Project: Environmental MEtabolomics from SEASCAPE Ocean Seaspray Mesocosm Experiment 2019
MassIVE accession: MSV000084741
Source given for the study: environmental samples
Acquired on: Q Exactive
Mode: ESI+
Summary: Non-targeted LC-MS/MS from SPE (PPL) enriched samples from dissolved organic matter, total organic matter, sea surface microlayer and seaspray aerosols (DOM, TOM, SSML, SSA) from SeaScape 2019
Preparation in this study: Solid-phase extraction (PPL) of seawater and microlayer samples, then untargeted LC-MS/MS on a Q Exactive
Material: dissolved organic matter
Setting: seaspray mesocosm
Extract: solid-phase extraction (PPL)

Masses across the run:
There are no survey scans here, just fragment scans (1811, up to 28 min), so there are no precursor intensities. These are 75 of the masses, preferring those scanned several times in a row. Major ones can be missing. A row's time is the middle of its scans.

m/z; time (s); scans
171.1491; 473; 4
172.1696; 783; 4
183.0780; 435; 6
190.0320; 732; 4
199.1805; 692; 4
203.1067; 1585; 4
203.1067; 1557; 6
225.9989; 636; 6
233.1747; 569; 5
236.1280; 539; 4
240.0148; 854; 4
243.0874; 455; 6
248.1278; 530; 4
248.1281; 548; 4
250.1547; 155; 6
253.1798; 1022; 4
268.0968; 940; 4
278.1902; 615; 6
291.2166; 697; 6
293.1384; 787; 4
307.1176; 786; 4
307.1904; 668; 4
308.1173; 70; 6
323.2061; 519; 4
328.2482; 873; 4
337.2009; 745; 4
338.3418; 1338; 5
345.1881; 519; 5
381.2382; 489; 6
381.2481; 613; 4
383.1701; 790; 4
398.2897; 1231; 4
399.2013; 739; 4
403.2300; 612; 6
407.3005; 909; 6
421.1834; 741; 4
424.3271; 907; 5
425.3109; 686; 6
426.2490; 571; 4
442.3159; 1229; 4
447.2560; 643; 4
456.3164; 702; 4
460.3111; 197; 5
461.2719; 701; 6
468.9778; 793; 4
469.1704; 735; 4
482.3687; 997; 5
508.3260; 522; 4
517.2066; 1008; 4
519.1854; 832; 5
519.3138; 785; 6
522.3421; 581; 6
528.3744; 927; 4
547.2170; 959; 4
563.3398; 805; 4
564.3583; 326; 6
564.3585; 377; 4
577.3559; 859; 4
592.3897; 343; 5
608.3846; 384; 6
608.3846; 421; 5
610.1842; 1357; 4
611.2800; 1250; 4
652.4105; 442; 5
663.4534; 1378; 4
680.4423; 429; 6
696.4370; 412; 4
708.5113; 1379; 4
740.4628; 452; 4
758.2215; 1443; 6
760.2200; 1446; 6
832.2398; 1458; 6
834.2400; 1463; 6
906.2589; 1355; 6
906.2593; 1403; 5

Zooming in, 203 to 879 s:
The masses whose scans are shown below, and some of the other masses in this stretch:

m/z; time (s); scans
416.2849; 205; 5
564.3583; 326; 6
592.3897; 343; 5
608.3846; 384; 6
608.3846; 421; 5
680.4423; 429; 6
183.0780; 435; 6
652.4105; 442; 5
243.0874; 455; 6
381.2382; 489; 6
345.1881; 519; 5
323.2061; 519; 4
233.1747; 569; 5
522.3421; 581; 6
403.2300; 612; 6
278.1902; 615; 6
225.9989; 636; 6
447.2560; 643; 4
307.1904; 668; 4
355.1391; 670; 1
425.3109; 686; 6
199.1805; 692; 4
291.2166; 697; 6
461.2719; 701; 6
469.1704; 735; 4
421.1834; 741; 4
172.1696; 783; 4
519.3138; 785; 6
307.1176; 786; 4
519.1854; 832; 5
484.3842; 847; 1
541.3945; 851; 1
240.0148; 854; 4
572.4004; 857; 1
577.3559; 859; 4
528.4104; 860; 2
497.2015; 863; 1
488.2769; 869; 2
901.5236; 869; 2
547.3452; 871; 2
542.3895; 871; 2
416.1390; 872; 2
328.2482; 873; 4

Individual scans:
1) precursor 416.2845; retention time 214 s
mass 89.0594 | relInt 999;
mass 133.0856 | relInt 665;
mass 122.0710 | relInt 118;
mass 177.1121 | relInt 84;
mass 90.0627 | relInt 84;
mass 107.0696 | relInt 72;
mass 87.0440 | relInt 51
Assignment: Ion C18H42NO9+, likely [M+NH4]+ of C18H38O9; structure open. Class: Organooxygen compounds.
Ranked candidates for C18H38O9 [M+NH4]+: 3,6,9,12,15,18,21,24-octaoxahexacosan-1-ol, CCOCCOCCOCCOCCOCCOCCOCCOCCO: 22% | OCCOCCOCCOCCCCOCCOCCOCCOCCO: 11% | other: 67%
Peak assignments: 177.1121 C8H17O4+ | 133.0856 C6H13O3+ | 107.0696 C4H11O3+ | 89.0594 C4H9O2+ | 87.0440 C4H7O2+

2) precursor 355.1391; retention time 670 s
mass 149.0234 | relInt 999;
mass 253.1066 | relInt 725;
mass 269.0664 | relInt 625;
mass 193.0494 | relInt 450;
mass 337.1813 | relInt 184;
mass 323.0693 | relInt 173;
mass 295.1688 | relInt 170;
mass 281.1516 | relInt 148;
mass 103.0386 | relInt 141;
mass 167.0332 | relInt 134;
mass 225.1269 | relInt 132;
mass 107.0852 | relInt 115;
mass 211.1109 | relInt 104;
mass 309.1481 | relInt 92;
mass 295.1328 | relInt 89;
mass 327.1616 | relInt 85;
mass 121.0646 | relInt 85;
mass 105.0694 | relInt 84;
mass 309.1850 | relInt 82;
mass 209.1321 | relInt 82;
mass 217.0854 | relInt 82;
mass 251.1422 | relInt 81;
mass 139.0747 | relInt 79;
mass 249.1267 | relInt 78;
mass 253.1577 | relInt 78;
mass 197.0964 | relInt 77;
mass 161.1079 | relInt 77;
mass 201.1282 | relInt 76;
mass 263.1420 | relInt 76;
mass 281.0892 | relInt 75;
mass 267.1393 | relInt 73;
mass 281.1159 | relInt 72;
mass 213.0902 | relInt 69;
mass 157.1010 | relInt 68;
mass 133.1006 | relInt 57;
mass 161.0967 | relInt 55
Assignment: Ion C17H23O8+, likely [M+H]+ of C17H22O8; structure open. Class: Benzene and substituted derivatives.
Peak assignments: 253.1066 C13H17O5+ | 225.1269 C16H17O+ | 217.0854 C13H13O3+ | 213.0902 C14H13O2+ | 211.1109 C15H15O+ | 209.1321 C16H17+ | 197.0964 C14H13O+ | 193.0494 C10H9O4+ | 167.0332 C8H7O4+ | 161.0967 C11H13O+ | 157.1010 C12H13+ | 149.0234 C8H5O3+ | 139.0747 C8H11O2+ | 133.1006 C10H13+ | 121.0646 C8H9O+ | 107.0852 C8H11+ | 105.0694 C8H9+ | 103.0386 C4H7O3+

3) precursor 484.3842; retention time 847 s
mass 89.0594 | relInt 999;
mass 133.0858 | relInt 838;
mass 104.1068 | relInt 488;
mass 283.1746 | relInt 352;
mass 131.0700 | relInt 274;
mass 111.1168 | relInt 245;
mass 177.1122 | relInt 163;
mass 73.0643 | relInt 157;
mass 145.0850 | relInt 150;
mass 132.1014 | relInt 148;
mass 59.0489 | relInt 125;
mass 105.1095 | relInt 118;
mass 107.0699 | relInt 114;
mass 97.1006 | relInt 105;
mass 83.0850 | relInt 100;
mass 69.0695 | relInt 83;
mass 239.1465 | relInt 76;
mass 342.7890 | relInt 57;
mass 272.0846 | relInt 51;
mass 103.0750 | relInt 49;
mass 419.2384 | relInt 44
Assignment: Composition C24H54NO8+; not identified further.
Peak assignments: 283.1746 C12H27O7+ | 177.1122 C8H17O4+ | 145.0850 C7H13O3+ | 133.0858 C6H13O3+ | 131.0700 C6H11O3+ | 111.1168 C8H15+ | 107.0699 C4H11O3+ | 103.0750 C5H11O2+ | 97.1006 C7H13+ | 89.0594 C4H9O2+ | 83.0850 C6H11+ | 73.0643 C4H9O+ | 69.0695 C5H9+ | 59.0489 C3H7O+

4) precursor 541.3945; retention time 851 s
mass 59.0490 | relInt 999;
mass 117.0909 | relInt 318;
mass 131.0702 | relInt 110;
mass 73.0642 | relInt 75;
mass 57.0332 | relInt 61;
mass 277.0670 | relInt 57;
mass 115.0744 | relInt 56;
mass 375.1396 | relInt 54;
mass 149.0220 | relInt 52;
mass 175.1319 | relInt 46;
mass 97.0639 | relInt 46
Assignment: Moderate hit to PPG (9), CC(O)COC(C)COC(C)COC(C)COC(C)COC(C)COC(C)COC(C)COC(C)CO; C27H56O10 as [M+H]+. The formula is firmer than the structure. (Organic oxygen compounds / Organooxygen compounds).
Peak assignments: 175.1319 C9H19O3+ | 117.0909 C6H13O2+ | 115.0744 C6H11O2+ | 59.0490 C3H7O+ | 57.0332 C3H5O+

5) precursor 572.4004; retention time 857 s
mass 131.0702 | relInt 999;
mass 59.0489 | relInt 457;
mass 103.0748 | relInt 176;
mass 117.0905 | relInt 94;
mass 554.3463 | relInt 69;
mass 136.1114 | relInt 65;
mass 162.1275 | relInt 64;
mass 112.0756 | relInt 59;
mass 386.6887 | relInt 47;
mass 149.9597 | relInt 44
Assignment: Ion C27H58NO11+, likely [M+NH4]+ of C27H54O11; structure open.
Ranked candidates for C27H54O11 [M+NH4]+: CC(O)COC(C)COC(C)COC(C)COC(C)COC(C)COC(C)COC(C)COC(C)C(=O)O (in silico): 10% | CC(O)COC(C)COC(C)COC(C)C(=O)OC(C)COC(C)COC(C)COC(C)COC(C)CO: 8% | CC(O)COC(C)COC(C)COC(C)COC(C)COC(C)COC(C)COC(C)COCCC(=O)O: 7% | other: 75%
Peak assignments: 162.1275 C11H16N+ | 131.0702 C6H11O3+ | 117.0905 C6H13O2+ | 103.0748 C5H11O2+ | 59.0489 C3H7O+

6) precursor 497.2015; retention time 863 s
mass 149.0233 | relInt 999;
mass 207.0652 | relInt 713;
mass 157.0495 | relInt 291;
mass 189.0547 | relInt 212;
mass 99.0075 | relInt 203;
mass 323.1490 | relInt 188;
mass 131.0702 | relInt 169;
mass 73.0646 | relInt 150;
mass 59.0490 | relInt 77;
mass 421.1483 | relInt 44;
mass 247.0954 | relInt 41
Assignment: Composition C24H33O11+; not identified further.
Peak assignments: 421.1483 C21H25O9+ (C3H8O2 lost) | 323.1490 C17H23O6+ | 247.0954 C14H15O4+ | 207.0652 C11H11O4+ | 189.0547 C11H9O3+ | 157.0495 C7H9O4+ | 149.0233 C8H5O3+ | 131.0702 C6H11O3+ | 99.0075 C4H3O3+ | 73.0646 C4H9O+ | 59.0490 C3H7O+

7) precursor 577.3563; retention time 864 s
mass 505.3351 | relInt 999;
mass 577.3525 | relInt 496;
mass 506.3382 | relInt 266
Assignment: Elutes with scan 5, and together they fit one molecule, C27H54O11, as [M+NH4]+ there and [M+Na]+ here. That would make the ion C27H54NaO11+.
Ranked candidates for C27H54O11 [M+Na]+: CC(O)COC(C)COC(C)COC(C)COC(C)COC(C)COC(C)COC(C)COCCC(=O)O: 23% | CCCCCCCCOCCOCCOCCOCCOCCOCCOCCOCCOCCC(=O)O: 22% | other: 55%

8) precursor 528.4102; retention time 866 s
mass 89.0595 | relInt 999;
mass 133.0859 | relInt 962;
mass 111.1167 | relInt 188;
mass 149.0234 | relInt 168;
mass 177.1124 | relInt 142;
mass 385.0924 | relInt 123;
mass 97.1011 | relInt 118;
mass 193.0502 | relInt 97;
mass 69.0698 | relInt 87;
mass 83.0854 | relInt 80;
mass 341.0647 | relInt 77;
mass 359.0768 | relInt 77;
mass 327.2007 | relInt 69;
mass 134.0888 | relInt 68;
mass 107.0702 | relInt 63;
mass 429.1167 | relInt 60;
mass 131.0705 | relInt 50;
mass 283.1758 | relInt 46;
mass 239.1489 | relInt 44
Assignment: Ion C26H58NO9+, likely [M+NH4]+ of C26H54O9; structure open.
Ranked candidates for C26H54O9 [M+NH4]+: CCCCCCCCCCC(O)COCCOCCOCCOCCOCCOCCOCCO: 15% | OCCCCCCCCCCCCOCCOCCOCCOCCOCCOCCOCCO (in silico): 5% | CCCCCCCCCCCC(O)OCCOCCOCCOCCOCCOCCOCCO (in silico): 3% | other: 77%
Peak assignments: 327.2007 C14H31O8+ | 239.1489 C10H23O6+ | 177.1124 C8H17O4+ | 149.0234 C8H5O3+ | 133.0859 C6H13O3+ | 131.0705 C6H11O3+ | 111.1167 C8H15+ | 107.0702 C4H11O3+ | 97.1011 C7H13+ | 89.0595 C4H9O2+ | 83.0854 C6H11+ | 69.0698 C5H9+

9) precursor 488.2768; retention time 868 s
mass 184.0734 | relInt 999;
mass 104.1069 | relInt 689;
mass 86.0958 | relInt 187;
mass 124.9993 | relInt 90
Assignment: Tentatively the lipid LPC 16:4 (C24H42NO7P, [M+H]+).
Peak assignments: 184.0734 C5H15NO4P+ | 124.9993 C2H6O4P+ | 104.1069 C5H14NO+ | 86.0958 C5H12N+

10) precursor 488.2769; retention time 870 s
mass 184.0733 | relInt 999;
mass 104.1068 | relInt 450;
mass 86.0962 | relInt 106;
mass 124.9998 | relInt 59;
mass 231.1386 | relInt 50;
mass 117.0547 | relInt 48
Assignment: [M+H]+ of LPC 16:4, C24H42NO7P (rule-based lipid annotation).
Peak assignments: 231.1386 C15H19O2+ | 184.0733 C5H15NO4P+ | 124.9998 C2H6O4P+ | 117.0547 C5H9O3+ | 104.1068 C5H14NO+ | 86.0962 C5H12N+

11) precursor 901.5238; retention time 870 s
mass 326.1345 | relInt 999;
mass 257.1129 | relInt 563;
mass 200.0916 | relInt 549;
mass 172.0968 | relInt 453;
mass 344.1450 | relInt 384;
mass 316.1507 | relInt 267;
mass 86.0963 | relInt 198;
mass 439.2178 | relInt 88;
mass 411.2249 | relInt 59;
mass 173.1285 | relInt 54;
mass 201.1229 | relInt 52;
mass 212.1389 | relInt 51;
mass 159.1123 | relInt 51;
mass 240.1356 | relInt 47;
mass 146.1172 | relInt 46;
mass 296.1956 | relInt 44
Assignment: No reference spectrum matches. Formula: undetermined. Fragments with one fitting formula: 173.1285 C8H17N2O2+, 172.0968 C8H14NO3+, 159.1123 C7H15N2O2+, 86.0963 C5H12N+. Possible markers: 86.0963 (leucine or isoleucine immonium).

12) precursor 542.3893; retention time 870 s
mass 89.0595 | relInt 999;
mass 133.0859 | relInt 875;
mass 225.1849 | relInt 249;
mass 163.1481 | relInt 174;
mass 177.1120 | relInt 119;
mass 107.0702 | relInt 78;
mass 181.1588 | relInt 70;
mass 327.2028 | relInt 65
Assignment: Ion C26H56NO10+, likely [M+NH4]+ of C26H52O10; structure open.
Peak assignments: 225.1849 C14H25O2+ | 181.1588 C12H21O+ | 177.1120 C8H17O4+ | 163.1481 C12H19+ | 133.0859 C6H13O3+ | 107.0702 C4H11O3+ | 89.0595 C4H9O2+

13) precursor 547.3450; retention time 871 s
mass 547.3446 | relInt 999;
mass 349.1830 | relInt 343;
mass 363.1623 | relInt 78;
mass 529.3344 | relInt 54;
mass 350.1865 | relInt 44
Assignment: Elutes with scan 12, and together they fit one molecule, C26H52O10, as [M+NH4]+ there and [M+Na]+ here. The ion is then C26H52NaO10+.
Peak assignments: 547.3446 C26H52NaO10+ precursor | 529.3344 C26H50NaO9+ (H2O lost) | 363.1623 C14H28NaO9+ | 349.1830 C14H30NaO8+

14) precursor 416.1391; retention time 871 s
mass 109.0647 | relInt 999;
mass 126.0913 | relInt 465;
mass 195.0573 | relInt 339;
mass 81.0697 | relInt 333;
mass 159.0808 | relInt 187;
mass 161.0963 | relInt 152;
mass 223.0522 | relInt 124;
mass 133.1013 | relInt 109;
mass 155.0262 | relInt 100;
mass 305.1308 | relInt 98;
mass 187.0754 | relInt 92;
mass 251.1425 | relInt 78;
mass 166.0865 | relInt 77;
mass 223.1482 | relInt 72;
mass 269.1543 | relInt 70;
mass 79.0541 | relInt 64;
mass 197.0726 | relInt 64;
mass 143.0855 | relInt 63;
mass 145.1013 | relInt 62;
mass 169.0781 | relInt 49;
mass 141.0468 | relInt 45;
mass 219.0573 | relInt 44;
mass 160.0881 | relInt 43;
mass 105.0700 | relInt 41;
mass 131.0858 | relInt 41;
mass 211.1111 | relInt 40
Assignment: Ion formula probably C20H28Cl2NO4+.
Peak assignments: 305.1308 C18H22ClO2+ | 251.1425 C18H19O+ | 223.1482 C17H19+ | 223.0522 C12H12ClO2+ | 219.0573 C13H12ClO+ | 211.1111 C15H15O+ | 197.0726 C11H14ClO+ | 195.0573 C11H12ClO+ | 187.0754 C12H11O2+ | 169.0781 C10H14Cl+ | 166.0865 C9H12NO2+ | 161.0963 C11H13O+ | 160.0881 C8H15ClN+ | 159.0808 C11H11O+ | 155.0262 C8H8ClO+ | 145.1013 C11H13+ | 143.0855 C11H11+ | 141.0468 C8H10Cl+ | 133.1013 C10H13+ | 131.0858 C10H11+ | 126.0913 C7H12NO+ | 109.0647 C7H9O+ | 105.0700 C8H9+ | 81.0697 C6H9+ | 79.0541 C6H7+

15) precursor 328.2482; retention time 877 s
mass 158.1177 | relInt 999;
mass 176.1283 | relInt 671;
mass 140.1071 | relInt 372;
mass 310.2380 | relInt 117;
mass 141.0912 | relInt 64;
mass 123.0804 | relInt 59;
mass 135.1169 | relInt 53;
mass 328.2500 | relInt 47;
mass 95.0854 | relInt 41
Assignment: C18H33NO4, [M+H]+, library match (level 2). SMILES CC(C)CC1NC(=O)CCCCCCCC(C)OC(=O)CC1O.
Peak assignments: 328.2500 C18H34NO4+ precursor | 310.2380 C18H32NO3+ (H2O lost) | 176.1283 C8H18NO3+ | 158.1177 C8H16NO2+ | 140.1071 C8H14NO+ | 135.1169 C10H15+ | 123.0804 C8H11O+

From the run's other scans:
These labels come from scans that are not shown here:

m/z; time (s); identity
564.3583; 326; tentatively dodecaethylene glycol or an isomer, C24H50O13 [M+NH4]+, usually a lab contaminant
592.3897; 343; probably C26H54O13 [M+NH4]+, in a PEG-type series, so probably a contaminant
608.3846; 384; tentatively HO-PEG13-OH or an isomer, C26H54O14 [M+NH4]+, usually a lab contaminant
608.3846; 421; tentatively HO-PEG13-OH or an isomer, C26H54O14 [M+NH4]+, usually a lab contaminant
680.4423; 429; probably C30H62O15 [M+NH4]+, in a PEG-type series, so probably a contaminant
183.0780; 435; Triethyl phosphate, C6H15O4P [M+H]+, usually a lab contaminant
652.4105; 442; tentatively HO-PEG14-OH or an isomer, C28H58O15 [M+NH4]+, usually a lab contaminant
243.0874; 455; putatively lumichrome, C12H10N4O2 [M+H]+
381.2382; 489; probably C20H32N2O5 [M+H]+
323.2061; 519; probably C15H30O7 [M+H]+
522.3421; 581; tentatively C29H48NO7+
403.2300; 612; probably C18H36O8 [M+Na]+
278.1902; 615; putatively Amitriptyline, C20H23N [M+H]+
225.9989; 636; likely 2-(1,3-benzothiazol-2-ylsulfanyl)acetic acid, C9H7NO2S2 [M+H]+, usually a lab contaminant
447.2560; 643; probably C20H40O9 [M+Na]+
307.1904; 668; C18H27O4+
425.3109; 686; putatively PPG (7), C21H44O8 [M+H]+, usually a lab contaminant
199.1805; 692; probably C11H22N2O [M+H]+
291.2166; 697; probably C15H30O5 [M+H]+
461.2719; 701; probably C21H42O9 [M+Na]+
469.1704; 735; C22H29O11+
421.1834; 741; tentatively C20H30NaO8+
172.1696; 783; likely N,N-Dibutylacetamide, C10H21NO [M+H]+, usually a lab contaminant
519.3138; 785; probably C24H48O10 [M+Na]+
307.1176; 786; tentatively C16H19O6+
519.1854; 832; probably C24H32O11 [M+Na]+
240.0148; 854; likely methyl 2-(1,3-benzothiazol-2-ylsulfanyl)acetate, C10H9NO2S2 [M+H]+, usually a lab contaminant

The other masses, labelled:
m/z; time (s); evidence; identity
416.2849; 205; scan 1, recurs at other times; probably C18H38O9 [M+NH4]+ (perhaps background, or a peak's tail)
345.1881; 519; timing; probably [M+Na]+ of the molecule that gives 323.2061 (C15H30O7)
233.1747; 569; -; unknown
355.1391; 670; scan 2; probably C17H22O8 [M+H]+
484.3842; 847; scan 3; C24H54NO8+
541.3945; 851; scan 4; tentatively PPG (9) or an isomer, C27H56O10 [M+H]+, usually a lab contaminant
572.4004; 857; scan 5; probably C27H54O11 [M+NH4]+
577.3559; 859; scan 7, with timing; probably [M+Na]+ of the molecule that gives 572.4004 (C27H54O11)
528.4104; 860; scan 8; probably C26H54O9 [M+NH4]+
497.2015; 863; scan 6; C24H33O11+
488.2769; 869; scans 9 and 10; LPC 16:4, C24H42NO7P [M+H]+
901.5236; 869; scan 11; unknown
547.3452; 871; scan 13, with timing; probably [M+Na]+ of the molecule that gives 542.3895 (C26H52O10)
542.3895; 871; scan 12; probably C26H52O10 [M+NH4]+
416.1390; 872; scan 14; tentatively C20H28Cl2NO4+
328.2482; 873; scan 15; putatively CC(C)CC1NC(=O)CCCCCCCC(C)OC(=O)CC1O, C18H33NO4 [M+H]+

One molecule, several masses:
- At 519 s, 2 masses probably come from one molecule, C15H30O7: 323.2061 [M+H]+ and 345.1881 [M+Na]+.
- At 857 s, 2 masses probably come from one molecule, C27H54O11: 572.4004 [M+NH4]+ and 577.3559 [M+Na]+.
- At 871 s, 2 masses probably come from one molecule, C26H52O10: 542.3895 [M+NH4]+ and 547.3452 [M+Na]+.